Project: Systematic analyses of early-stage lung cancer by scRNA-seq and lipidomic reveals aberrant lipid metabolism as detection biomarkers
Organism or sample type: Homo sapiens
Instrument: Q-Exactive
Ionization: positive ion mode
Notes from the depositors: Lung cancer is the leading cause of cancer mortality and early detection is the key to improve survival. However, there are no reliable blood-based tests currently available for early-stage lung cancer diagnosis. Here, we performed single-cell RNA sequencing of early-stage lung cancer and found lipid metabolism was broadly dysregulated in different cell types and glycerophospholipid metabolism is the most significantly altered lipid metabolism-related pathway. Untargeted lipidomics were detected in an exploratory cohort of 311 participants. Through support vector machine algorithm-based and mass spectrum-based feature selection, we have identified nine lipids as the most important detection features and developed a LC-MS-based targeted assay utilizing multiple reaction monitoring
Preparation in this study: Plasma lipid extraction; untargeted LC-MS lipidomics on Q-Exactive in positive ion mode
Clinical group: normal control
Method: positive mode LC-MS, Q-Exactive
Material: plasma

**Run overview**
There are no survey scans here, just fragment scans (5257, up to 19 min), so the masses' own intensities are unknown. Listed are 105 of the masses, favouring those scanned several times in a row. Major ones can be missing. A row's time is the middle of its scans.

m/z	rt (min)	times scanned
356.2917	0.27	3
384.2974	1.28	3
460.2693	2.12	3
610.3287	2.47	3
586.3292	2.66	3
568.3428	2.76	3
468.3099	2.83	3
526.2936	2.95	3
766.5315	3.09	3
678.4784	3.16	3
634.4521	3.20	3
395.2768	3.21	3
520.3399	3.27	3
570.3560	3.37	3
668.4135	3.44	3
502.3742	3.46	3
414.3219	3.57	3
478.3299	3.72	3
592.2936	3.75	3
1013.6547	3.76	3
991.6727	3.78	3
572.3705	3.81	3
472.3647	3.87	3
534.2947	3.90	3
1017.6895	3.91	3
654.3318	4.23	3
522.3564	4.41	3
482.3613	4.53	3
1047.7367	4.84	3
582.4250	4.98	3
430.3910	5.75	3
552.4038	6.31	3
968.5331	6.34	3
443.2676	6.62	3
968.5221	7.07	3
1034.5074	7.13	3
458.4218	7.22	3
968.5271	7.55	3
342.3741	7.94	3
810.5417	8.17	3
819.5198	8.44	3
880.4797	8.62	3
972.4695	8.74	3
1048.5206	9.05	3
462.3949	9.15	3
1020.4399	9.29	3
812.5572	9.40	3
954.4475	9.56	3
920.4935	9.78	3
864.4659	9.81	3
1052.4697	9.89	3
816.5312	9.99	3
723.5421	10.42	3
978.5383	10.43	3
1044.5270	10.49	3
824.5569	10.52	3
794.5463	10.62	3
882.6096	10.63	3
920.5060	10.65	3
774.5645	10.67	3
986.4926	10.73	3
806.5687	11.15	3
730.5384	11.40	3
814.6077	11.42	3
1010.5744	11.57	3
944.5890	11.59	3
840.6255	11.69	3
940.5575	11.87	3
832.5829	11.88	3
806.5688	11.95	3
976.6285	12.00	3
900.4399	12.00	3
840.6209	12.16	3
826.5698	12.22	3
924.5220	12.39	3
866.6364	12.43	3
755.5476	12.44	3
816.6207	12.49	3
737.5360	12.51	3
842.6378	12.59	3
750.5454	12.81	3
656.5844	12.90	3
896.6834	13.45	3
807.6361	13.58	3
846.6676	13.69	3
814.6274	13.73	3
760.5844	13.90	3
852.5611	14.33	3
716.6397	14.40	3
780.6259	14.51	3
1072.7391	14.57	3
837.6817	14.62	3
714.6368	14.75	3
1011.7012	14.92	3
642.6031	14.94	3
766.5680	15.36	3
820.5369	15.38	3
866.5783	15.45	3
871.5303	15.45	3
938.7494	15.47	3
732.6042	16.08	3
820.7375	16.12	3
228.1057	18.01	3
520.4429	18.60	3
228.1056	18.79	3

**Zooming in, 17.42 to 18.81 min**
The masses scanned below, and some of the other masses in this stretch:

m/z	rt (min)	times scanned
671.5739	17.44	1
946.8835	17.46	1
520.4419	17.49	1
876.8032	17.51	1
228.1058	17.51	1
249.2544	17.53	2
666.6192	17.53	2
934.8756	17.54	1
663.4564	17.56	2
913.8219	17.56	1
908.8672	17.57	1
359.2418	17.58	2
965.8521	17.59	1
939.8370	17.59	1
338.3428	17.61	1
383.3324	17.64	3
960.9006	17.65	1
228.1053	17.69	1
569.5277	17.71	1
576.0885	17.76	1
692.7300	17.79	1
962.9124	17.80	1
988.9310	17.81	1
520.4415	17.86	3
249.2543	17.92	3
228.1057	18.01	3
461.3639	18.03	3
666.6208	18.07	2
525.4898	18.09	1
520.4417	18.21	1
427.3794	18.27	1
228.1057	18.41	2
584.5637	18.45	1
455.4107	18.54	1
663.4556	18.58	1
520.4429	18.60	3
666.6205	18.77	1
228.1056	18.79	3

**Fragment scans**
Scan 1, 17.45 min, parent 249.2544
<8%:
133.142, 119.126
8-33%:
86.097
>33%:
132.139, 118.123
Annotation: By mass alone: 132.139 C7H18NO+, 118.123 C6H16NO+.

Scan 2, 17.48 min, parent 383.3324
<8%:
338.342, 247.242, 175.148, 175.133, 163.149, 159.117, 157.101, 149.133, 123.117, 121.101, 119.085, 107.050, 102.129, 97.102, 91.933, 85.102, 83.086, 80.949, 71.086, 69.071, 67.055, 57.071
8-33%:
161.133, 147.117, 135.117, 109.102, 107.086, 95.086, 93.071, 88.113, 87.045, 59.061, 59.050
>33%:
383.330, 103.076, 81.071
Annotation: Best ion formula, uncertain: C27H43O+. A better scan would help confirm this. Estimated probability 0.90.
Annotated peaks:
- 383.330 precursor
- 247.242 C18H31+
- 175.148 C13H19+
- 163.149 C12H19+
- 161.133 C12H17+
- 159.117 C12H15+
- 157.101 C12H13+
- 149.133 C11H17+
- 147.117 C11H15+
- 135.117 C10H15+
- 123.117 C9H15+
- 121.101 C9H13+
- 119.085 C9H11+
- 109.102 C8H13+
- 107.086 C8H11+
- 107.050 C7H7O+
- 97.102 C7H13+
- 95.086 C7H11+
- 93.071 C7H9+
- 85.102 C6H13+
- 83.086 C6H11+
- 81.071 C6H9+
- 71.086 C5H11+
- 69.071 C5H9+
- 67.055 C5H7+
- 59.050 C3H7O+
- 57.071 C4H9+

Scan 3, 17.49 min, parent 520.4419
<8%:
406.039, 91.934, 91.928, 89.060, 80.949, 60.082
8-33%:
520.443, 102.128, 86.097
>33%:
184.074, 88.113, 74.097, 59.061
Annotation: By mass alone: 102.128 C6H16N+, 89.060 C4H9O2+, 88.113 C5H14N+, 86.097 C5H12N+, 74.097 C4H12N+, 59.061 C2H7N2+.

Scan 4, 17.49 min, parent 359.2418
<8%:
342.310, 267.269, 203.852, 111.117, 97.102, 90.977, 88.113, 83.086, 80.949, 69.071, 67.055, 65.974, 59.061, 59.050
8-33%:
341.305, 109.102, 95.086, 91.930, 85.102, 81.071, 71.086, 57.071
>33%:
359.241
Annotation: Likely formula C17H36O6 ([M+Na]+, ion C17H36NaO6+). Estimated probability 0.88. Class: Organooxygen compounds. Another ion of the same compound would help confirm this.
Annotated peaks:
- 359.241 precursor
- 111.117 C8H15+
- 109.102 C8H13+
- 97.102 C7H13+
- 95.086 C7H11+
- 85.102 C6H13+
- 83.086 C6H11+
- 81.071 C6H9+
- 71.086 C5H11+
- 69.071 C5H9+
- 67.055 C5H7+
- 59.050 C3H7O+
- 57.071 C4H9+

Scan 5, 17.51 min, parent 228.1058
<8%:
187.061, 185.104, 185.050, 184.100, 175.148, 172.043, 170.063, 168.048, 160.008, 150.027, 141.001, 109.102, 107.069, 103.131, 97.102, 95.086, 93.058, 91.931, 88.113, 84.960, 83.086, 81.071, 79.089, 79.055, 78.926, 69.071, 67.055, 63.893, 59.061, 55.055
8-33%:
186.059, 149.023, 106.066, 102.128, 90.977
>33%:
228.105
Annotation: Best ion formula, uncertain: C11H18NO2S+. The call may need more than this one scan. Estimated probability 0.79.
Annotated peaks:
- 228.105 precursor
- 186.059 C8H12NO2S+ loss of C3H6
- 172.043 C7H10NO2S+ loss of C4H8
- 170.063 C8H12NOS+ loss of C3H6O
- 168.048 C8H10NOS+ loss of C3H8O
- 141.001 C6H5O2S+ loss of C5H13N
- 109.102 C8H13+
- 106.066 C7H8N+
- 97.102 C7H13+
- 95.086 C7H11+
- 88.113 C5H14N+
- 81.071 C6H9+
- 69.071 C5H9+
- 67.055 C5H7+

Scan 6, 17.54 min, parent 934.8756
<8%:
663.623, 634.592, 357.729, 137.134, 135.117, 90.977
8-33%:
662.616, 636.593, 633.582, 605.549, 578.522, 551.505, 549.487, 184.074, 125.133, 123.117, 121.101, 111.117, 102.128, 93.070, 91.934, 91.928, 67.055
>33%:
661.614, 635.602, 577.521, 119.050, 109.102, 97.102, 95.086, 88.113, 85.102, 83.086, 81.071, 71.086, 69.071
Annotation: Best ion formula, uncertain: C59H116NO6+. Estimated probability 0.89. Class: Glycerolipids.
Annotated peaks:
- 661.614 C43H81O4+
- 636.593 C40H78NO4+
- 635.602 C41H79O4+
- 633.582 C41H77O4+
- 605.549 C39H73O4+
- 577.521 C37H69O4+
- 551.505 C35H67O4+
- 549.487 C35H65O4+
- 137.134 C10H17+
- 135.117 C10H15+
- 125.133 C9H17+
- 123.117 C9H15+
- 121.101 C9H13+
- 119.050 C8H7O+
- 111.117 C8H15+
- 109.102 C8H13+
- 97.102 C7H13+
- 95.086 C7H11+
- 93.070 C7H9+
- 85.102 C6H13+
- 83.086 C6H11+
- 81.071 C6H9+
- 71.086 C5H11+
- 69.071 C5H9+
- 67.055 C5H7+

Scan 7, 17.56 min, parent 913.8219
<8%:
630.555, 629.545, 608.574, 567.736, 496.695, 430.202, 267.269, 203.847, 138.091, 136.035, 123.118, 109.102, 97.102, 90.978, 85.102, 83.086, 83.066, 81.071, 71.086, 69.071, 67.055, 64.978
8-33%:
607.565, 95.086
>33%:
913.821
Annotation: Best ion formula, uncertain: C57H110NaO6+.
Annotated peaks:
- 913.821 precursor
- 267.269 C18H35O+
- 123.118 C9H15+
- 109.102 C8H13+
- 97.102 C7H13+
- 95.086 C7H11+
- 85.102 C6H13+
- 83.086 C6H11+
- 81.071 C6H9+
- 71.086 C5H11+
- 69.071 C5H9+
- 67.055 C5H7+

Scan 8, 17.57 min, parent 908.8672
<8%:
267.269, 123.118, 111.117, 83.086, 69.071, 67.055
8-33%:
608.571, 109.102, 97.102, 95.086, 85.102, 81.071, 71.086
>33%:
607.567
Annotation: Level 3: TG 54:0 | C57H110O6 | [M+NH4]+.
Annotated peaks:
- 607.567 C39H75O4+
- 123.118 C9H15+
- 109.102 C8H13+
- 97.102 C7H13+
- 95.086 C7H11+
- 85.102 C6H13+
- 83.086 C6H11+
- 81.071 C6H9+
- 71.086 C5H11+
- 69.071 C5H9+
- 67.055 C5H7+

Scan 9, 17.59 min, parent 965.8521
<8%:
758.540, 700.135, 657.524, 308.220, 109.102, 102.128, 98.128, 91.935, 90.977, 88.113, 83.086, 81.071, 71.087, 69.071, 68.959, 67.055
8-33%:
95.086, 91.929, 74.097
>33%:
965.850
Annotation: The ion is C61H114NaO6+. Another ion of the same compound would help confirm this.

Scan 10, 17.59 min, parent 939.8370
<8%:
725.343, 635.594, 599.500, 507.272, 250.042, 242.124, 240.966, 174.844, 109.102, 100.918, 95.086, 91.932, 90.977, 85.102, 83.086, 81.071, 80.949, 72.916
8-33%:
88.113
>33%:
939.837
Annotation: A weak lead: HexCer 50:2;O2, C56H107NO8, [M+NH4]+. A better scan would help confirm this. Estimated probability 0.66.
Annotated peaks:
- 939.837 precursor
- 599.500 C34H67N2O6+
- 242.124 C8H20NO7+
- 109.102 C8H13+
- 95.086 C7H11+
- 88.113 C5H14N+
- 85.102 C6H13+
- 83.086 C6H11+
- 81.071 C6H9+

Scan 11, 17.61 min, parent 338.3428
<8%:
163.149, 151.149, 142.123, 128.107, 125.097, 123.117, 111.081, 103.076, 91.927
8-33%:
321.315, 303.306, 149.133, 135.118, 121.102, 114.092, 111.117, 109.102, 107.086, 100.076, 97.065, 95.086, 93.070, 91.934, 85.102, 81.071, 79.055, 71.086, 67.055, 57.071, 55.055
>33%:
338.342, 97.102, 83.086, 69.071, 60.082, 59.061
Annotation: Likely formula C22H43NO ([M+H]+, ion C22H44NO+). Estimated probability 0.80.
Annotated peaks:
- 338.342 precursor
- 321.315 C22H41O+ loss of NH3
- 303.306 C22H39+ loss of H2O + NH3
- 163.149 C12H19+
- 151.149 C11H19+
- 149.133 C11H17+
- 142.123 C8H16NO+
- 135.118 C10H15+
- 128.107 C7H14NO+
- 125.097 C8H13O+
- 123.117 C9H15+
- 121.102 C9H13+
- 114.092 C6H12NO+
- 111.117 C8H15+
- 111.081 C7H11O+
- 109.102 C8H13+
- 107.086 C8H11+
- 100.076 C5H10NO+
- 97.102 C7H13+
- 97.065 C6H9O+
- 95.086 C7H11+
- 93.070 C7H9+
- 85.102 C6H13+
- 83.086 C6H11+
- 81.071 C6H9+
- 79.055 C6H7+
- 71.086 C5H11+
- 69.071 C5H9+
- 67.055 C5H7+
- 60.082 C3H10N+
- 57.071 C4H9+
- 55.055 C4H7+

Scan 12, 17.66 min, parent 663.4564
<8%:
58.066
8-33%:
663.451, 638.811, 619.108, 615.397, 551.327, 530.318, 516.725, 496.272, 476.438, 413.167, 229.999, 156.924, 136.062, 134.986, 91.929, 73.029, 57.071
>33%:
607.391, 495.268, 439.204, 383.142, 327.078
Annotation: [M+H]+ of C42H63O4P; probably Tris(2,4-di-tert-butylphenyl)phosphate, CC(C)(C)c1ccc(OP(=O)(Oc2ccc(C(C)(C)C)cc2C(C)(C)C)Oc2ccc(C(C)(C)C)cc2C(C)(C)C)c(C(C)(C)C)c1 or a near isomer. Estimated probability 0.74. Class: Organic phosphoric acids and derivatives.
Annotated peaks:
- 663.451 precursor
- 615.397 C40H56O3P+
- 607.391 C38H56O4P+ loss of C4H8
- 551.327 C34H48O4P+
- 495.268 C30H40O4P+
- 439.204 C26H32O4P+
- 383.142 C22H24O4P+
- 327.078 C18H16O4P+
- 134.986 C3H4O4P+
- 57.071 C4H9+
Chance of each structure for C42H63O4P [M+H]+:
- Tris(2,4-di-tert-butylphenyl)phosphate, CC(C)(C)c1ccc(OP(=O)(Oc2ccc(C(C)(C)C)cc2C(C)(C)C)Oc2ccc(C(C)(C)C)cc2C(C)(C)C)c(C(C)(C)C)c1 0.43
- none of these 0.57

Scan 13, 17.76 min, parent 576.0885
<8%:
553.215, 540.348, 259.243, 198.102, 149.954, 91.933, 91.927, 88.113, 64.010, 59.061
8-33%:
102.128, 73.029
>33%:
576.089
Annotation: By mass alone: 102.128 C6H16N+, 88.113 C5H14N+, 73.029 C3H5O2+, 59.061 C2H7N2+.

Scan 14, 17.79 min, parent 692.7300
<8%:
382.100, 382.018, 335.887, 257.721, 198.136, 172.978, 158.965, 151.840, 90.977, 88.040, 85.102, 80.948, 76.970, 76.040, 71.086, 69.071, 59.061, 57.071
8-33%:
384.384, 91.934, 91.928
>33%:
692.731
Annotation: By mass alone: 88.040 C3H6NO2+, 85.102 C6H13+, 76.040 C2H6NO2+, 71.086 C5H11+, 69.071 C5H9+, 59.061 C2H7N2+, 57.071 C4H9+.

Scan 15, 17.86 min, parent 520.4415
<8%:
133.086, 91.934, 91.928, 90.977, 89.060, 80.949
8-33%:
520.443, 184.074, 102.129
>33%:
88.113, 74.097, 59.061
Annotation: By mass alone: 102.129 C6H16N+, 88.113 C5H14N+, 74.097 C4H12N+, 59.061 C2H7N2+.

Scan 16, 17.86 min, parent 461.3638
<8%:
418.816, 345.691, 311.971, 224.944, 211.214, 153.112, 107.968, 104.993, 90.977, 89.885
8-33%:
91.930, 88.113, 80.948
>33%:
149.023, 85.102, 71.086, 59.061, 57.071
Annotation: Tentatively 2-O-(8-methylnonyl) 1-O-undecyl benzene-1,2-dicarboxylate, CCCCCCCCCCCOC(=O)c1ccccc1C(=O)OCCCCCCCC(C)C or a related isomer (C29H48O4, [M+H]+). A better scan would help confirm this. Estimated probability 0.51.
Annotated peaks:
- 149.023 C8H5O3+
- 85.102 C6H13+
- 71.086 C5H11+
- 57.071 C4H9+

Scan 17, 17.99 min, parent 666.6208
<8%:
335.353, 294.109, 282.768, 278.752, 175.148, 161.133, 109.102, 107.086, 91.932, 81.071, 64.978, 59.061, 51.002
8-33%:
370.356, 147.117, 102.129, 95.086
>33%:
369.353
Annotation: The ion is C45H80NO2+. Estimated probability 1.00. Class: Steroids and steroid derivatives.
Annotated peaks:
- 369.353 C27H45+
- 175.148 C13H19+
- 161.133 C12H17+
- 147.117 C11H15+
- 109.102 C8H13+
- 107.086 C8H11+
- 95.086 C7H11+
- 81.071 C6H9+

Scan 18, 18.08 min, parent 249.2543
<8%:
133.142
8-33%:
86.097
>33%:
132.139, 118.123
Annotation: By mass alone: 132.139 C7H18NO+, 118.123 C6H16NO+.

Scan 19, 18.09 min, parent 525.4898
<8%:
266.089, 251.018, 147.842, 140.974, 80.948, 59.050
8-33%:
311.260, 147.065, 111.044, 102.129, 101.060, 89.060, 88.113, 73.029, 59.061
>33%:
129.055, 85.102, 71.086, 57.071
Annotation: Best ion formula, uncertain: C33H65O4+. Estimated probability 0.78. Class: Fatty Acyls. A better scan would help confirm this.
Annotated peaks:
- 311.260 C19H35O3+
- 147.065 C6H11O4+
- 129.055 C6H9O3+
- 111.044 C6H7O2+
- 101.060 C5H9O2+
- 85.102 C6H13+
- 73.029 C3H5O2+
- 71.086 C5H11+
- 59.050 C3H7O+
- 57.071 C4H9+

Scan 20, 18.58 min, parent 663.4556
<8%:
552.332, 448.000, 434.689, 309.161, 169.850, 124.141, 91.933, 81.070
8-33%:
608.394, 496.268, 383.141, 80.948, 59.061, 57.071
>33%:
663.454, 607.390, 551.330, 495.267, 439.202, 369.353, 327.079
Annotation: Likely formula C42H63O4P ([M+H]+, ion C42H64O4P+). Estimated probability 0.94.
Annotated peaks:
- 663.454 precursor
- 607.390 C38H56O4P+ loss of C4H8
- 551.330 C34H48O4P+
- 495.267 C30H40O4P+
- 439.202 C26H32O4P+
- 383.141 C22H24O4P+
- 369.353 C27H45+
- 327.079 C18H16O4P+
- 309.161 C17H26O3P+
- 81.070 C6H9+
- 57.071 C4H9+

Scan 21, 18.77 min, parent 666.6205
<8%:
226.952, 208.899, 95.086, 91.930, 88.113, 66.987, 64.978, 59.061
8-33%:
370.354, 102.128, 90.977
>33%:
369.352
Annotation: The ion is C45H80NO2+. Estimated probability 0.92. Class: Steroids and steroid derivatives.
Annotated peaks:
- 369.352 C27H45+
- 95.086 C7H11+

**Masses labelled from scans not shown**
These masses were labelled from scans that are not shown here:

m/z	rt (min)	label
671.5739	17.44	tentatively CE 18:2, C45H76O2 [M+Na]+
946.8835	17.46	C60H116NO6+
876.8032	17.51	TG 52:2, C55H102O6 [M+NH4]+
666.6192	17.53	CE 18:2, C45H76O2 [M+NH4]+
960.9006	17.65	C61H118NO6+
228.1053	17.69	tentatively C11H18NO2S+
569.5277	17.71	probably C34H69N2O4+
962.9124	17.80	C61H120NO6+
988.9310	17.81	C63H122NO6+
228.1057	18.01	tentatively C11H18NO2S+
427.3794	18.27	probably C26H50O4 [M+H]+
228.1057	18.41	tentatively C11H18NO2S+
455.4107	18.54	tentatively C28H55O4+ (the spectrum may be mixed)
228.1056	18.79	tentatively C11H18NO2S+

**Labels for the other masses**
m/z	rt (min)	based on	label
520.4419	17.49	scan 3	no label
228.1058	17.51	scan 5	tentatively C11H18NO2S+
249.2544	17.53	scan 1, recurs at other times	no label (perhaps background, or a peak's tail)
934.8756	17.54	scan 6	tentatively C59H116NO6+
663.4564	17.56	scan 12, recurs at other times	likely Tris(2,4-di-tert-butylphenyl)phosphate or an isomer, C42H63O4P [M+H]+, usually a lab contaminant (perhaps background, or a peak's tail)
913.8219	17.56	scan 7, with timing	probably [M+Na]+ of the molecule that gives 908.8672 (TG 54:0)
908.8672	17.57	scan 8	TG 54:0, C57H110O6 [M+NH4]+
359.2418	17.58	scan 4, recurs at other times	probably C17H36O6 [M+Na]+ (perhaps background, or a peak's tail)
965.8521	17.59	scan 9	probably C61H114NaO6+
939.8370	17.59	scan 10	tentatively HexCer 50:2;O2, C56H107NO8 [M+NH4]+
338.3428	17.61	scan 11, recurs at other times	probably C22H43NO [M+H]+ (perhaps background, or a peak's tail)
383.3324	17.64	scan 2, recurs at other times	tentatively C27H43O+ (perhaps background, or a peak's tail)
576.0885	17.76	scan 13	no label
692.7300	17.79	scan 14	no label
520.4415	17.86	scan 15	no label
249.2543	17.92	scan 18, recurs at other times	no label (perhaps background, or a peak's tail)
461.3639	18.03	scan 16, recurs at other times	tentatively 2-O-(8-methylnonyl) 1-O-undecyl benzene-1,2-dicarboxylate or an isomer, C29H48O4 [M+H]+, usually a lab contaminant (perhaps background, or a peak's tail)
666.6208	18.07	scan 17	C45H80NO2+
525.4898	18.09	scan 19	tentatively C33H65O4+
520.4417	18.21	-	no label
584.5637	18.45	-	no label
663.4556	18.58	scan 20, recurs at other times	probably C42H63O4P [M+H]+ (perhaps background, or a peak's tail)
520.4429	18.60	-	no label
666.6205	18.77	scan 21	C45H80NO2+

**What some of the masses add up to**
- At 17.57 min, 2 masses probably come from one molecule, TG 54:0 (C57H110O6): 908.8672 [M+NH4]+ and 913.8219 [M+Na]+.